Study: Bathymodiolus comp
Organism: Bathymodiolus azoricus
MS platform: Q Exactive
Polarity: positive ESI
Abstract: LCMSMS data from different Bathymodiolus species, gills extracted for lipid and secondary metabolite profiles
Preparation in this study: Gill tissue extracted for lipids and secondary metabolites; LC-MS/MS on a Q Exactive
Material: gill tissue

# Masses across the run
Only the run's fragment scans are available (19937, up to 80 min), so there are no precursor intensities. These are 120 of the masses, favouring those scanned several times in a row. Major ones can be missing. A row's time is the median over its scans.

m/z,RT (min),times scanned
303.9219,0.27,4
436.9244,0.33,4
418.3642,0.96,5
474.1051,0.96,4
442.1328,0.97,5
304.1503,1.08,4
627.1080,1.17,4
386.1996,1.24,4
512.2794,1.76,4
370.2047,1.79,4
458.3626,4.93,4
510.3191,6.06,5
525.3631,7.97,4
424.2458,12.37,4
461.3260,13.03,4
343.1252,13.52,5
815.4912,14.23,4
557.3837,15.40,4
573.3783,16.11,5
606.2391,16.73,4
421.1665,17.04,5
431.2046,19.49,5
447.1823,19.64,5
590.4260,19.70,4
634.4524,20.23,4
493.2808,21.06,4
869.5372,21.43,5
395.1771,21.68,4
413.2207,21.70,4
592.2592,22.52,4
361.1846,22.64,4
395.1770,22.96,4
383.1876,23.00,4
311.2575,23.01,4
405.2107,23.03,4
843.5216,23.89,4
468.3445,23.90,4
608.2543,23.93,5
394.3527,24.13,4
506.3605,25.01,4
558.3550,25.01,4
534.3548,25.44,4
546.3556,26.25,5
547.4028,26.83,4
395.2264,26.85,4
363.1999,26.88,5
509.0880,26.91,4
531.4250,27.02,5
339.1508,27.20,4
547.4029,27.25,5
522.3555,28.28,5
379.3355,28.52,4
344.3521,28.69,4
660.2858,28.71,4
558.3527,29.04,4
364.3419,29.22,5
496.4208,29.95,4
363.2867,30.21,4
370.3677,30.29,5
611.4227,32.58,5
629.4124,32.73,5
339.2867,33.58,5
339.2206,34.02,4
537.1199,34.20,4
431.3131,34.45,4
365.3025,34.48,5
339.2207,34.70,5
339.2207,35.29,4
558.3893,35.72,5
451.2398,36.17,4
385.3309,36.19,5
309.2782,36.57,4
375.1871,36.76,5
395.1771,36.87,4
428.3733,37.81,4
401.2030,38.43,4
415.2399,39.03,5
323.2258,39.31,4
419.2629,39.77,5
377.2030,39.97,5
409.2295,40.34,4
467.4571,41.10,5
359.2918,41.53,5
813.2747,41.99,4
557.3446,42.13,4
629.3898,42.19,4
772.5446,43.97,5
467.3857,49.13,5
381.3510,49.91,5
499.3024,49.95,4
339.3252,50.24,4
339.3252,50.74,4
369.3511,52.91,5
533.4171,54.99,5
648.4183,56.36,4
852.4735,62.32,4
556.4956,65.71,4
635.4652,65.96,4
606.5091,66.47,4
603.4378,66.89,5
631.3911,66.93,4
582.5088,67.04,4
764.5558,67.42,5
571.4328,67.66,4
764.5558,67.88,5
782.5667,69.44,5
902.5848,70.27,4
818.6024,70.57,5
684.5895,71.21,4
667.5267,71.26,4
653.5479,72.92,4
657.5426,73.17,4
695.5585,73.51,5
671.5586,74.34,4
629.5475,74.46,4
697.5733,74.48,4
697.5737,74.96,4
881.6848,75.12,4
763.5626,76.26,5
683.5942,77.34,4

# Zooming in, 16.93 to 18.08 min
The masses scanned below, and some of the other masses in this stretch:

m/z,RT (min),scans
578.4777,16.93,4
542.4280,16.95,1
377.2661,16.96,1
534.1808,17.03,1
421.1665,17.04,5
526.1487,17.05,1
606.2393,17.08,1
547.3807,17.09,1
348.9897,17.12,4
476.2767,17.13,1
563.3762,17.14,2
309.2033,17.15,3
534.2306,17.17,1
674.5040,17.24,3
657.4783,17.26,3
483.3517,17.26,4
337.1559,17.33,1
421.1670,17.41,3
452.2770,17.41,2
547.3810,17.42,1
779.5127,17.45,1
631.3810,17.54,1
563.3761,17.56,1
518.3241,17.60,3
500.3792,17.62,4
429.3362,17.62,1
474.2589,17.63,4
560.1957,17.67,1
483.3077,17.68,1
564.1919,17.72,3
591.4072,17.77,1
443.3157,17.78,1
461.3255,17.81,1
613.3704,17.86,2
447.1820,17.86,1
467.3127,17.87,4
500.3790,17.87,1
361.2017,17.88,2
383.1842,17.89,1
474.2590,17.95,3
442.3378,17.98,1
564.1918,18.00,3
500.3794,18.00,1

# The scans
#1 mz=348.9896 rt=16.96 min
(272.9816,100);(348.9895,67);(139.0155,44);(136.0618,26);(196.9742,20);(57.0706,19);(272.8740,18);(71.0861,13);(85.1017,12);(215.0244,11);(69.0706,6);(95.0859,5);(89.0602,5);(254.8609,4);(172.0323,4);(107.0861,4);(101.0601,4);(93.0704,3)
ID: The ion is C9H18Cl3NaO4P+.

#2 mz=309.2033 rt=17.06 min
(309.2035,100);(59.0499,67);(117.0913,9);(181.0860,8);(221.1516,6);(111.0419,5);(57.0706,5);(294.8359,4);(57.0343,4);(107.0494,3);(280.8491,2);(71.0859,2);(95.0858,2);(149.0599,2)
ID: [M+Na]+ of C16H30O4; best candidate, uncertain: 2,2,4-Trimethyl-1,3-pentadienol diisobutyrate, CC(C)C(=O)OCC(C)(C)C(OC(=O)C(C)C)C(C)C. Confidence 0.52.
Peaks:
  309.2035 C16H30NaO4+ (precursor)
  221.1516 C12H22NaO2+ (loss of C4H8O2)
  117.0913 C6H13O2+
  111.0419 C4H8NaO2+
  107.0494 C7H7O+
  59.0499 C3H7O+
  57.0706 C4H9+
  57.0343 C3H5O+
Possible structures for C16H30O4 [M+Na]+ (probability):
  2,2,4-Trimethyl-1,3-pentadienol diisobutyrate, CC(C)C(=O)OCC(C)(C)C(OC(=O)C(C)C)C(C)C (0.52)
  not listed (0.48)

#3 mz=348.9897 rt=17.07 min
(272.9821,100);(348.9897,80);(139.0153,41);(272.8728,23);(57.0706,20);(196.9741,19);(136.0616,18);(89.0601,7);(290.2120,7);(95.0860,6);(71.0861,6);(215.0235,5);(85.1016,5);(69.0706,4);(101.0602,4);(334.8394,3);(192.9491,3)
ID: [M+Na]+ of C9H18Cl3O4P; probably Tris(1-chloro-2-propyl)phosphate, CC(CCl)OP(=O)(OC(C)CCl)OC(C)CCl or a near isomer. Confidence 0.81. Class: Organic phosphoric acids and derivatives.
Peaks:
  348.9897 C9H18Cl3NaO4P+ (precursor)
  95.0860 C7H11+
  85.1016 C6H13+
  71.0861 C5H11+
  69.0706 C5H9+
  57.0706 C4H9+
Possible structures for C9H18Cl3O4P [M+Na]+ (probability):
  Tris(1-chloro-2-propyl)phosphate, CC(CCl)OP(=O)(OC(C)CCl)OC(C)CCl (0.48)
  Tris(3-chloropropyl) phosphate, O=P(OCCCCl)(OCCCCl)OCCCCl (0.09)
  Tris(2-chloropropyl) phosphate, CC(Cl)COP(=O)(OCC(C)Cl)OCC(C)Cl (0.06)
  bis(1-chloropropan-2-yl) 2-chloropropyl phosphate, CC(Cl)COP(=O)(OC(C)CCl)OC(C)CCl (0.05)
  not listed (0.32)

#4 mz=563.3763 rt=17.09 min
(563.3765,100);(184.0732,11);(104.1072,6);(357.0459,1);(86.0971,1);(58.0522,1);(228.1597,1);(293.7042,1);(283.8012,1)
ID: By mass alone: 104.1072 C5H14NO+, 86.0971 C5H12N+.

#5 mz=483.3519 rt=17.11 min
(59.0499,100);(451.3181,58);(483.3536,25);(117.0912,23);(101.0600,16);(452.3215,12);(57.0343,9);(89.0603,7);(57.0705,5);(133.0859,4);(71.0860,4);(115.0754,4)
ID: [M+H]+ of C24H50O9; probably PPG (8), CC(O)COC(C)COC(C)COC(C)COC(C)COC(C)COC(C)COC(C)CO or a near isomer. Confidence 0.86. Class: Organooxygen compounds.
Peaks:
  483.3536 C24H51O9+ (precursor)
  133.0859 C6H13O3+
  117.0912 C6H13O2+
  101.0600 C5H9O2+
  89.0603 C4H9O2+
  71.0860 C5H11+
  59.0499 C3H7O+
  57.0705 C4H9+
  57.0343 C3H5O+
Possible structures for C24H50O9 [M+H]+ (probability):
  PPG (8), CC(O)COC(C)COC(C)COC(C)COC(C)COC(C)COC(C)COC(C)CO (0.21)
  CC(O)COC(C)COC(C)COC(C)COCC(C)OCC(C)OCC(C)OCC(C)O (0.12)
  not listed (0.67)

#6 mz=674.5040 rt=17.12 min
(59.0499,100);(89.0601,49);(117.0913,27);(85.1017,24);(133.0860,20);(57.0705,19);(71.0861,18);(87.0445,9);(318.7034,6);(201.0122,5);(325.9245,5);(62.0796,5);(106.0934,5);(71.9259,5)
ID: C33H72NO12+; most likely C33H68O12 as [M+NH4]+. No structure assigned. Confidence 0.77. Class: Organooxygen compounds.
Peaks:
  133.0860 C6H13O3+
  117.0913 C6H13O2+
  89.0601 C4H9O2+
  87.0445 C4H7O2+
  85.1017 C6H13+
  71.0861 C5H11+
  59.0499 C3H7O+
  57.0705 C4H9+

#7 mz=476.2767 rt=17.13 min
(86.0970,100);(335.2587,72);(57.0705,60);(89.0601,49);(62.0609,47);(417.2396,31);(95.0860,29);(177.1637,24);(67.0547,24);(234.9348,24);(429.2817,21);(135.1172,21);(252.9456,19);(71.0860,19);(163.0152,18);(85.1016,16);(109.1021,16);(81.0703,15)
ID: Level 3: LPE 18:3 | C23H42NO7P | [M+H]+.
Peaks:
  335.2587 C21H35O3+
  177.1637 C13H21+
  163.0152 C5H8O4P+
  135.1172 C10H15+
  109.1021 C8H13+
  95.0860 C7H11+
  89.0601 C4H9O2+
  85.1016 C6H13+
  81.0703 C6H9+
  71.0860 C5H11+
  67.0547 C5H7+
  62.0609 C2H8NO+
  57.0705 C4H9+

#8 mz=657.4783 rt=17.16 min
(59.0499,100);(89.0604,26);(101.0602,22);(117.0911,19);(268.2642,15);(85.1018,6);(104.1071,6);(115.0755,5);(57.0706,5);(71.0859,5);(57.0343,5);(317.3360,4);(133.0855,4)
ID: [M+H]+ of C33H68O12; best candidate, uncertain: PPG (11), CC(O)COC(C)COC(C)COC(C)COC(C)COC(C)COC(C)COC(C)COC(C)COC(C)COC(C)CO. Confidence 0.68. Class: Organooxygen compounds.
Peaks:
  117.0911 C6H13O2+
  115.0755 C6H11O2+
  101.0602 C5H9O2+
  89.0604 C4H9O2+
  85.1018 C6H13+
  71.0859 C5H11+
  59.0499 C3H7O+
  57.0706 C4H9+
  57.0343 C3H5O+
Possible structures for C33H68O12 [M+H]+ (probability):
  PPG (11), CC(O)COC(C)COC(C)COC(C)COC(C)COC(C)COC(C)COC(C)COC(C)COC(C)COC(C)CO (0.68)
  not listed (0.32)

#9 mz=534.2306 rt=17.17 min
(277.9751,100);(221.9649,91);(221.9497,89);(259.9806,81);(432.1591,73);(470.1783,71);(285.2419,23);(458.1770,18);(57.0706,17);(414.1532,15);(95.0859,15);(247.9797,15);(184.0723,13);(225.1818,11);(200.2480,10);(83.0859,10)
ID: By mass alone: 95.0859 C7H11+, 83.0859 C6H11+, 57.0706 C4H9+.

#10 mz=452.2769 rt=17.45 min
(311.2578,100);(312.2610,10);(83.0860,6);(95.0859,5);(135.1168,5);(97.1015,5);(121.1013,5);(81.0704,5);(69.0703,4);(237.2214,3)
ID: Level 3: LPE 16:1 | C21H42NO7P | [M+H]+. Double-bond position and branching are not determined.
Peaks:
  311.2578 C19H35O3+
  135.1168 C10H15+
  121.1013 C9H13+
  97.1015 C7H13+
  95.0859 C7H11+
  83.0860 C6H11+
  81.0704 C6H9+
  69.0703 C5H9+

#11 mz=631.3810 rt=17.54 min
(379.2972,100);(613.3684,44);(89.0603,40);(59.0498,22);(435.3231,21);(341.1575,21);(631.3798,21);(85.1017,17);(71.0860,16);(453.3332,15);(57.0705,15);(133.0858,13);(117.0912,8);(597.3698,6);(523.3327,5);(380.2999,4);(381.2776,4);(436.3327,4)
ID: By mass alone: 117.0912 C6H13O2+, 89.0603 C4H9O2+, 85.1017 C6H13+, 71.0860 C5H11+, 59.0498 C3H7O+, 57.0705 C4H9+.

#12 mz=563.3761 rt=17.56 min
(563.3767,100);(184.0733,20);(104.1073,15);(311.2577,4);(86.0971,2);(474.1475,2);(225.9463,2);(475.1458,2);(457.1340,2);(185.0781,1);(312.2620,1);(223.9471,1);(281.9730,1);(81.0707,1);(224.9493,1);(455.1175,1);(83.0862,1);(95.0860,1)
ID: By mass alone: 104.1073 C5H14NO+, 86.0971 C5H12N+.

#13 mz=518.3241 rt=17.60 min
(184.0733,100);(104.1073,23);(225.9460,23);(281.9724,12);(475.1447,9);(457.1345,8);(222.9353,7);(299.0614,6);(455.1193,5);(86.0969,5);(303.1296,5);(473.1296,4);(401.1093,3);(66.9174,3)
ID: lysophosphatidylcholine; LPC 18:3; C26H48NO7P; [M+H]+.
Peaks:
  184.0733 C5H15NO4P+
  104.1073 C5H14NO+
  86.0969 C5H12N+

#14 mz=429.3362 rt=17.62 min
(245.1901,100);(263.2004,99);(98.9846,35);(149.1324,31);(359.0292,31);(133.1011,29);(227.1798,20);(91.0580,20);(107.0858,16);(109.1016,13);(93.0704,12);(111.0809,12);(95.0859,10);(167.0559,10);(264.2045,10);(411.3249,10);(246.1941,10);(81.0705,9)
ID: The ion is C28H45O3+. Confidence 0.96.
Peaks:
  263.2004 C17H27O2+
  245.1901 C17H25O+
  227.1798 C17H23+
  149.1324 C11H17+
  133.1011 C10H13+
  111.0809 C7H11O+
  109.1016 C8H13+
  107.0858 C8H11+
  95.0859 C7H11+
  93.0704 C7H9+
  81.0705 C6H9+

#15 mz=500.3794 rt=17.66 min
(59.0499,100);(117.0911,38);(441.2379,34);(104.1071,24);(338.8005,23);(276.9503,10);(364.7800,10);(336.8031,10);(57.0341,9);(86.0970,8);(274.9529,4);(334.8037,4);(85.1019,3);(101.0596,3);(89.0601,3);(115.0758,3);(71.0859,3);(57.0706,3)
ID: The ion is C24H54NO9+. Confidence 0.94. Class: Organooxygen compounds.
Peaks:
  117.0911 C6H13O2+
  59.0499 C3H7O+
  57.0341 C3H5O+

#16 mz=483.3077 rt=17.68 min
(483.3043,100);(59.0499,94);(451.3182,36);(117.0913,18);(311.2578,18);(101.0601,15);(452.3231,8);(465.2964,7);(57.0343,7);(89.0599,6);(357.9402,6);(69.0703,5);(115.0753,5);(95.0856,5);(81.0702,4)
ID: Formula candidates: C23H48O8P+ 0.76; C28H44NaO5+ 0.13; C25H43N2O7+ 0.09. The first would be C23H47O8P as [M+H]+. Assuming C23H48O8P+: fragment formulas: 311.2578 C19H35O3+, 117.0913 C6H13O2+, 115.0753 C6H11O2+, 101.0601 C5H9O2+, 95.0856 C7H11+, 89.0599 C4H9O2+, 81.0702 C6H9+, 69.0703 C5H9+, 59.0499 C3H7O+, 57.0343 C3H5O+.

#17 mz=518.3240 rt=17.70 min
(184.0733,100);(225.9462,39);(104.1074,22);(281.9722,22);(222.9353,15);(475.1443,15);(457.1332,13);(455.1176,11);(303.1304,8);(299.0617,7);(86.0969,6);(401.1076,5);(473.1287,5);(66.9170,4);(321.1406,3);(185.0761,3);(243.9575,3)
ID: Level 3: LPC 18:3 | C26H48NO7P | [M+H]+. The chain is known only by its carbons and double bonds.
Peaks:
  184.0733 C5H15NO4P+
  104.1074 C5H14NO+
  86.0969 C5H12N+

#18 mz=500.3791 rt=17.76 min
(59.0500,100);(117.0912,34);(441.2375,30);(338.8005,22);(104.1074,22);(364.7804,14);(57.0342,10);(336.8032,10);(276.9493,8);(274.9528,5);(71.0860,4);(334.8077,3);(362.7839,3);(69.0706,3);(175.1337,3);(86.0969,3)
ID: The ion is C24H54NO9+. Confidence 0.98. Class: Organooxygen compounds.
Peaks:
  117.0912 C6H13O2+
  59.0500 C3H7O+
  57.0342 C3H5O+

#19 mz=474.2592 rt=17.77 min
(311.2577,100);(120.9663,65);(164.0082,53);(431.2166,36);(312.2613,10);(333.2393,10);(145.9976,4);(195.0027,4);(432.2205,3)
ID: C21H42NNaO7P+; most likely C21H42NO7P as [M+Na]+. No structure assigned. Confidence 1.00. Class: Glycerophospholipids.
Peaks:
  431.2166 C19H37NaO7P+ (loss of C2H5N)
  311.2577 C17H36NaO3+
  164.0082 C2H8NNaO4P+

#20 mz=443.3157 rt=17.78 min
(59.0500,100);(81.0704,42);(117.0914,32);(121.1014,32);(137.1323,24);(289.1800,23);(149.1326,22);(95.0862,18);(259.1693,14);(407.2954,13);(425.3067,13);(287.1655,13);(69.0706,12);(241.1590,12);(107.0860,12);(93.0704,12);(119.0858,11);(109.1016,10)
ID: The ion is C28H43O4+. Confidence 0.96.
Peaks:
  425.3067 C28H41O3+ (loss of H2O)
  407.2954 C28H39O2+ (loss of 2 H2O)
  289.1800 C18H25O3+
  287.1655 C18H23O3+
  259.1693 C17H23O2+
  241.1590 C17H21O+
  149.1326 C11H17+
  137.1323 C10H17+
  121.1014 C9H13+
  119.0858 C9H11+
  117.0914 C6H13O2+
  109.1016 C8H13+
  107.0860 C8H11+
  95.0862 C7H11+
  93.0704 C7H9+
  81.0704 C6H9+
  69.0706 C5H9+
  59.0500 C3H7O+

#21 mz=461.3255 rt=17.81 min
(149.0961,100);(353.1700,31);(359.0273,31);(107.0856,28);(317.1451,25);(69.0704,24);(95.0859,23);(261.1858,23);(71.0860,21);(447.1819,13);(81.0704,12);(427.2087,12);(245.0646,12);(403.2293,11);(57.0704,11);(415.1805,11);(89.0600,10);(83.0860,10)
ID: Tentative composition C28H45O5+. Confidence 0.83.
Peaks:
  261.1858 C17H25O2+
  149.0961 C10H13O+
  107.0856 C8H11+
  95.0859 C7H11+
  83.0860 C6H11+
  81.0704 C6H9+
  71.0860 C5H11+
  69.0704 C5H9+
  57.0704 C4H9+

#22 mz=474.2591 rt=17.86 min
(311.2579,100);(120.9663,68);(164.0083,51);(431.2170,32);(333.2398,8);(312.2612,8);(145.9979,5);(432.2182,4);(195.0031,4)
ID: C21H42NNaO7P+; most likely C21H42NO7P as [M+Na]+. No structure assigned. Confidence 1.00. Class: Glycerophospholipids.
Peaks:
  431.2170 C19H37NaO7P+ (loss of C2H5N)
  333.2398 C19H34NaO3+
  311.2579 C19H35O3+
  164.0083 C2H8NNaO4P+
  145.9979 C2H6NNaO3P+

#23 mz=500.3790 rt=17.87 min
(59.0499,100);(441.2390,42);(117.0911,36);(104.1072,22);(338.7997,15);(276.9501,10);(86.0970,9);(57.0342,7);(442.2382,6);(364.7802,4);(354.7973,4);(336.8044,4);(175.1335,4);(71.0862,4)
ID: The ion is C24H54NO9+. Confidence 0.94. Class: Organooxygen compounds.
Peaks:
  117.0911 C6H13O2+
  59.0499 C3H7O+
  57.0342 C3H5O+

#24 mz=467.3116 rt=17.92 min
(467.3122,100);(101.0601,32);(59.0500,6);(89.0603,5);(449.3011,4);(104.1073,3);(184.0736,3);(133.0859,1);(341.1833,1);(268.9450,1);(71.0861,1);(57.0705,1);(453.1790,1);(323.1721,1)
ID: Level 4: C25H42N2O6 | [M+H]+.
Peaks:
  467.3122 C25H43N2O6+ (precursor)
  449.3011 C25H41N2O5+ (loss of H2O)
  104.1073 C5H14NO+
  101.0601 C5H9O2+
  59.0500 C3H7O+

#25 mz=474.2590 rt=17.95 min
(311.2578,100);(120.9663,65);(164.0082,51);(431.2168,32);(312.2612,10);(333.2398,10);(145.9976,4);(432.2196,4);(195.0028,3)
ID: C21H42NNaO7P+; most likely C21H42NO7P as [M+Na]+. No structure assigned. Confidence 1.00. Class: Glycerophospholipids.
Peaks:
  431.2168 C19H37NaO7P+ (loss of C2H5N)
  333.2398 C19H34NaO3+
  164.0082 C2H8NNaO4P+

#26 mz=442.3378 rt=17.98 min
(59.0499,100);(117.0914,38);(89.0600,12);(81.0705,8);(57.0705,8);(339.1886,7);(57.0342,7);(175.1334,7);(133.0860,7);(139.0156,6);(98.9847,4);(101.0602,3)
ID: PPG (7), CC(O)COC(C)COC(C)COC(C)COC(C)COC(C)COC(C)CO or a close isomer (C21H44O8, [M+NH4]+). Confidence 0.90. Class: Organooxygen compounds.
Peaks:
  175.1334 C9H19O3+
  133.0860 C6H13O3+
  117.0914 C6H13O2+
  89.0600 C4H9O2+
  81.0705 C6H9+
  59.0499 C3H7O+
  57.0705 C4H9+
  57.0342 C3H5O+
Possible structures for C21H44O8 [M+NH4]+ (probability):
  PPG (7), CC(O)COC(C)COC(C)COC(C)COC(C)COC(C)COC(C)CO (0.33)
  CC(O)COCC(C)OCC(C)OCC(C)OCC(C)OCC(C)OCC(C)O (0.06)
  not listed (0.61)

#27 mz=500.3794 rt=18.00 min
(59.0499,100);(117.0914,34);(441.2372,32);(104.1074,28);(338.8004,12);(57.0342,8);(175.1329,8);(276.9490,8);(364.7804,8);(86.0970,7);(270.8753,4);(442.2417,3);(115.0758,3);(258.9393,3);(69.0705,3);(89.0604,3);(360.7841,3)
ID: The ion is C24H54NO9+. Confidence 0.98. Class: Organooxygen compounds.
Peaks:
  175.1329 C9H19O3+
  117.0914 C6H13O2+
  59.0499 C3H7O+
  57.0342 C3H5O+

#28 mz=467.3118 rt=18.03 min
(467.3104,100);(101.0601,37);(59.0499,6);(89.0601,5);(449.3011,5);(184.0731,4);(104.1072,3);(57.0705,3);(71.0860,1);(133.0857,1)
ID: C25H43N2O6+ fits the precursor's mass; [M+H]+ of C25H42N2O6. Structure not assigned.
Peaks:
  467.3104 C25H43N2O6+ (precursor)
  449.3011 C25H41N2O5+ (loss of H2O)
  104.1072 C5H14NO+
  101.0601 C5H9O2+
  59.0499 C3H7O+
  57.0705 C4H9+

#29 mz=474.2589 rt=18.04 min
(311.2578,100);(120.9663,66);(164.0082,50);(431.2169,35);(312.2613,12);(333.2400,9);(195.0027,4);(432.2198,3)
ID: C21H42NNaO7P+; most likely C21H42NO7P as [M+Na]+. No structure assigned. Confidence 1.00. Class: Glycerophospholipids.
Peaks:
  431.2169 C19H37NaO7P+ (loss of C2H5N)
  333.2400 C19H34NaO3+
  164.0082 C2H8NNaO4P+

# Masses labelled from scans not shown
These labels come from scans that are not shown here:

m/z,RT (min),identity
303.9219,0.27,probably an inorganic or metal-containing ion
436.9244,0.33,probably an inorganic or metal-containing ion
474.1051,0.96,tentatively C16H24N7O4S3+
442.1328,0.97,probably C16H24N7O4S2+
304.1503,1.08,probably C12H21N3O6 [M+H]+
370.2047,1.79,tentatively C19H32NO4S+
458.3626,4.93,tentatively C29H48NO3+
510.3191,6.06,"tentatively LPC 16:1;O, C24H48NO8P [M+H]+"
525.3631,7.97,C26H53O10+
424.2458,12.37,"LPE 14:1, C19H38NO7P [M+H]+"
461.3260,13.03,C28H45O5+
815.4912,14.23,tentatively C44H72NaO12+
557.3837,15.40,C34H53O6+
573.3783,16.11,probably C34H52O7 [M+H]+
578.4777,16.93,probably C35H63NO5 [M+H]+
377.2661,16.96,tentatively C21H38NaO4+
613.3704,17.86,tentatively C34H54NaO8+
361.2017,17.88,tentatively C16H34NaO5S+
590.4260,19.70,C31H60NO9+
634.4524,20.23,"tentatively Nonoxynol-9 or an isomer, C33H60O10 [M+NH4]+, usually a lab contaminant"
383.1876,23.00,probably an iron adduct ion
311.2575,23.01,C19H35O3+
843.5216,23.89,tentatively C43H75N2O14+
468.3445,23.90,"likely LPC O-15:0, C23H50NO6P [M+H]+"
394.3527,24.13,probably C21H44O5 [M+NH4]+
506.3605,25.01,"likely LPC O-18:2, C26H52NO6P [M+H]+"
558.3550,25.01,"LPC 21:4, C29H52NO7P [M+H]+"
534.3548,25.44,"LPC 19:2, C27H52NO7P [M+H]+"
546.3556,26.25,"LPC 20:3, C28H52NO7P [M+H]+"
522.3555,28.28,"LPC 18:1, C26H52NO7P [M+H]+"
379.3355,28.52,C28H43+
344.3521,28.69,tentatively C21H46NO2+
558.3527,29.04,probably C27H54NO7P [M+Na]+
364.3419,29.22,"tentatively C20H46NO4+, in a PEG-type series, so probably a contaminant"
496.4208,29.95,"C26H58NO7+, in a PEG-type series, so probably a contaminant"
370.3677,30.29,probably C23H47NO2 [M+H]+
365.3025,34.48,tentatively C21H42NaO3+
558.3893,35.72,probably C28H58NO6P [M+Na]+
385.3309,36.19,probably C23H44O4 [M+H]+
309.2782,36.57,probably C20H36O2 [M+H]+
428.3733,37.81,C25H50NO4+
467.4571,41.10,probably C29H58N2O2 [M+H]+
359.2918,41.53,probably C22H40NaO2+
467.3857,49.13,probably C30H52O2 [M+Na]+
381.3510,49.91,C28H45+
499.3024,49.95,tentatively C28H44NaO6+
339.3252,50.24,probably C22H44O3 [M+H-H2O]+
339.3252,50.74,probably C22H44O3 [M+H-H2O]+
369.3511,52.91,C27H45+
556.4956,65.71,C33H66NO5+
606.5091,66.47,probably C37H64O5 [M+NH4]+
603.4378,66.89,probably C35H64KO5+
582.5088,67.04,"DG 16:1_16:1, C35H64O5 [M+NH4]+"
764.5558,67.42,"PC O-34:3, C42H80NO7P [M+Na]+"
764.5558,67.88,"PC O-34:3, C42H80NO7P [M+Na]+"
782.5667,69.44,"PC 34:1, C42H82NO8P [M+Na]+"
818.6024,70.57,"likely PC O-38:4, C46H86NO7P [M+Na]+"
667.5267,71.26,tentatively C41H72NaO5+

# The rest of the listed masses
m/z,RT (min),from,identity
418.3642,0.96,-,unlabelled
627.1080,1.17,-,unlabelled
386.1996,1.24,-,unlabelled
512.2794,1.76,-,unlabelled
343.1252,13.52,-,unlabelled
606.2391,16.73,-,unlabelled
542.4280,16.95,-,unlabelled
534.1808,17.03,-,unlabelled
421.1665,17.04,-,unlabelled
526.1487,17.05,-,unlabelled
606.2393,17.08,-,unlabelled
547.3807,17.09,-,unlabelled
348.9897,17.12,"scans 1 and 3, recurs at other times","likely Tris(1-chloro-2-propyl)phosphate or an isomer, C9H18Cl3O4P [M+Na]+, usually a lab contaminant (perhaps background, or a peak's tail)"
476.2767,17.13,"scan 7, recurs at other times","LPE 18:3, C23H42NO7P [M+H]+ (perhaps background, or a peak's tail)"
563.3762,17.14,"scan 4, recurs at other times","unlabelled (perhaps background, or a peak's tail)"
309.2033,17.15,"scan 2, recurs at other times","tentatively 2,2,4-Trimethyl-1,3-pentadienol diisobutyrate, C16H30O4 [M+Na]+, usually a lab contaminant (perhaps background, or a peak's tail)"
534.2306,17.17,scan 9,unlabelled
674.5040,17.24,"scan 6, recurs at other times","probably C33H68O12 [M+NH4]+ (perhaps background, or a peak's tail)"
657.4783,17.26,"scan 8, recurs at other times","tentatively PPG (11), C33H68O12 [M+H]+, usually a lab contaminant (perhaps background, or a peak's tail)"
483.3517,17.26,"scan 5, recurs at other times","likely PPG (8) or an isomer, C24H50O9 [M+H]+, usually a lab contaminant (perhaps background, or a peak's tail)"
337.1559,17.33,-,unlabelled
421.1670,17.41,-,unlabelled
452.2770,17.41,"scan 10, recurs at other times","LPE 16:1, C21H42NO7P [M+H]+ (perhaps background, or a peak's tail)"
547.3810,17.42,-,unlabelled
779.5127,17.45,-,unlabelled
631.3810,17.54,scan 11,unlabelled
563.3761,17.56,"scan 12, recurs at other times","unlabelled (perhaps background, or a peak's tail)"
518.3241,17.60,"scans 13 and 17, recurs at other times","LPC 18:3, C26H48NO7P [M+H]+ (perhaps background, or a peak's tail)"
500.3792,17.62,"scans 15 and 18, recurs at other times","C24H54NO9+ (perhaps background, or a peak's tail)"
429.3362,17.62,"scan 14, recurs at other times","C28H45O3+ (perhaps background, or a peak's tail)"
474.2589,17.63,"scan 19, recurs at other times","probably C21H42NO7P [M+Na]+ (perhaps background, or a peak's tail)"
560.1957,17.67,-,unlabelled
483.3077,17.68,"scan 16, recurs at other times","unlabelled (perhaps background, or a peak's tail)"
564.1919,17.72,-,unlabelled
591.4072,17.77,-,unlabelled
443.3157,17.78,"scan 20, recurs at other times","C28H43O4+ (perhaps background, or a peak's tail)"
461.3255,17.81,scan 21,tentatively C28H45O5+
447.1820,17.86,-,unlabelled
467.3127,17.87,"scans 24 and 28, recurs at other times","probably C25H42N2O6 [M+H]+ (perhaps background, or a peak's tail)"
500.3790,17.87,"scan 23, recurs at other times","C24H54NO9+ (perhaps background, or a peak's tail)"
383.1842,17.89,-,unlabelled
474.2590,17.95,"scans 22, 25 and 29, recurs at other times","probably C21H42NO7P [M+Na]+ (perhaps background, or a peak's tail)"
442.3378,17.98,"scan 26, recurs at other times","PPG (7) or an isomer, C21H44O8 [M+NH4]+, usually a lab contaminant (perhaps background, or a peak's tail)"
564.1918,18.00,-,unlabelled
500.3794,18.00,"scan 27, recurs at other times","C24H54NO9+ (perhaps background, or a peak's tail)"
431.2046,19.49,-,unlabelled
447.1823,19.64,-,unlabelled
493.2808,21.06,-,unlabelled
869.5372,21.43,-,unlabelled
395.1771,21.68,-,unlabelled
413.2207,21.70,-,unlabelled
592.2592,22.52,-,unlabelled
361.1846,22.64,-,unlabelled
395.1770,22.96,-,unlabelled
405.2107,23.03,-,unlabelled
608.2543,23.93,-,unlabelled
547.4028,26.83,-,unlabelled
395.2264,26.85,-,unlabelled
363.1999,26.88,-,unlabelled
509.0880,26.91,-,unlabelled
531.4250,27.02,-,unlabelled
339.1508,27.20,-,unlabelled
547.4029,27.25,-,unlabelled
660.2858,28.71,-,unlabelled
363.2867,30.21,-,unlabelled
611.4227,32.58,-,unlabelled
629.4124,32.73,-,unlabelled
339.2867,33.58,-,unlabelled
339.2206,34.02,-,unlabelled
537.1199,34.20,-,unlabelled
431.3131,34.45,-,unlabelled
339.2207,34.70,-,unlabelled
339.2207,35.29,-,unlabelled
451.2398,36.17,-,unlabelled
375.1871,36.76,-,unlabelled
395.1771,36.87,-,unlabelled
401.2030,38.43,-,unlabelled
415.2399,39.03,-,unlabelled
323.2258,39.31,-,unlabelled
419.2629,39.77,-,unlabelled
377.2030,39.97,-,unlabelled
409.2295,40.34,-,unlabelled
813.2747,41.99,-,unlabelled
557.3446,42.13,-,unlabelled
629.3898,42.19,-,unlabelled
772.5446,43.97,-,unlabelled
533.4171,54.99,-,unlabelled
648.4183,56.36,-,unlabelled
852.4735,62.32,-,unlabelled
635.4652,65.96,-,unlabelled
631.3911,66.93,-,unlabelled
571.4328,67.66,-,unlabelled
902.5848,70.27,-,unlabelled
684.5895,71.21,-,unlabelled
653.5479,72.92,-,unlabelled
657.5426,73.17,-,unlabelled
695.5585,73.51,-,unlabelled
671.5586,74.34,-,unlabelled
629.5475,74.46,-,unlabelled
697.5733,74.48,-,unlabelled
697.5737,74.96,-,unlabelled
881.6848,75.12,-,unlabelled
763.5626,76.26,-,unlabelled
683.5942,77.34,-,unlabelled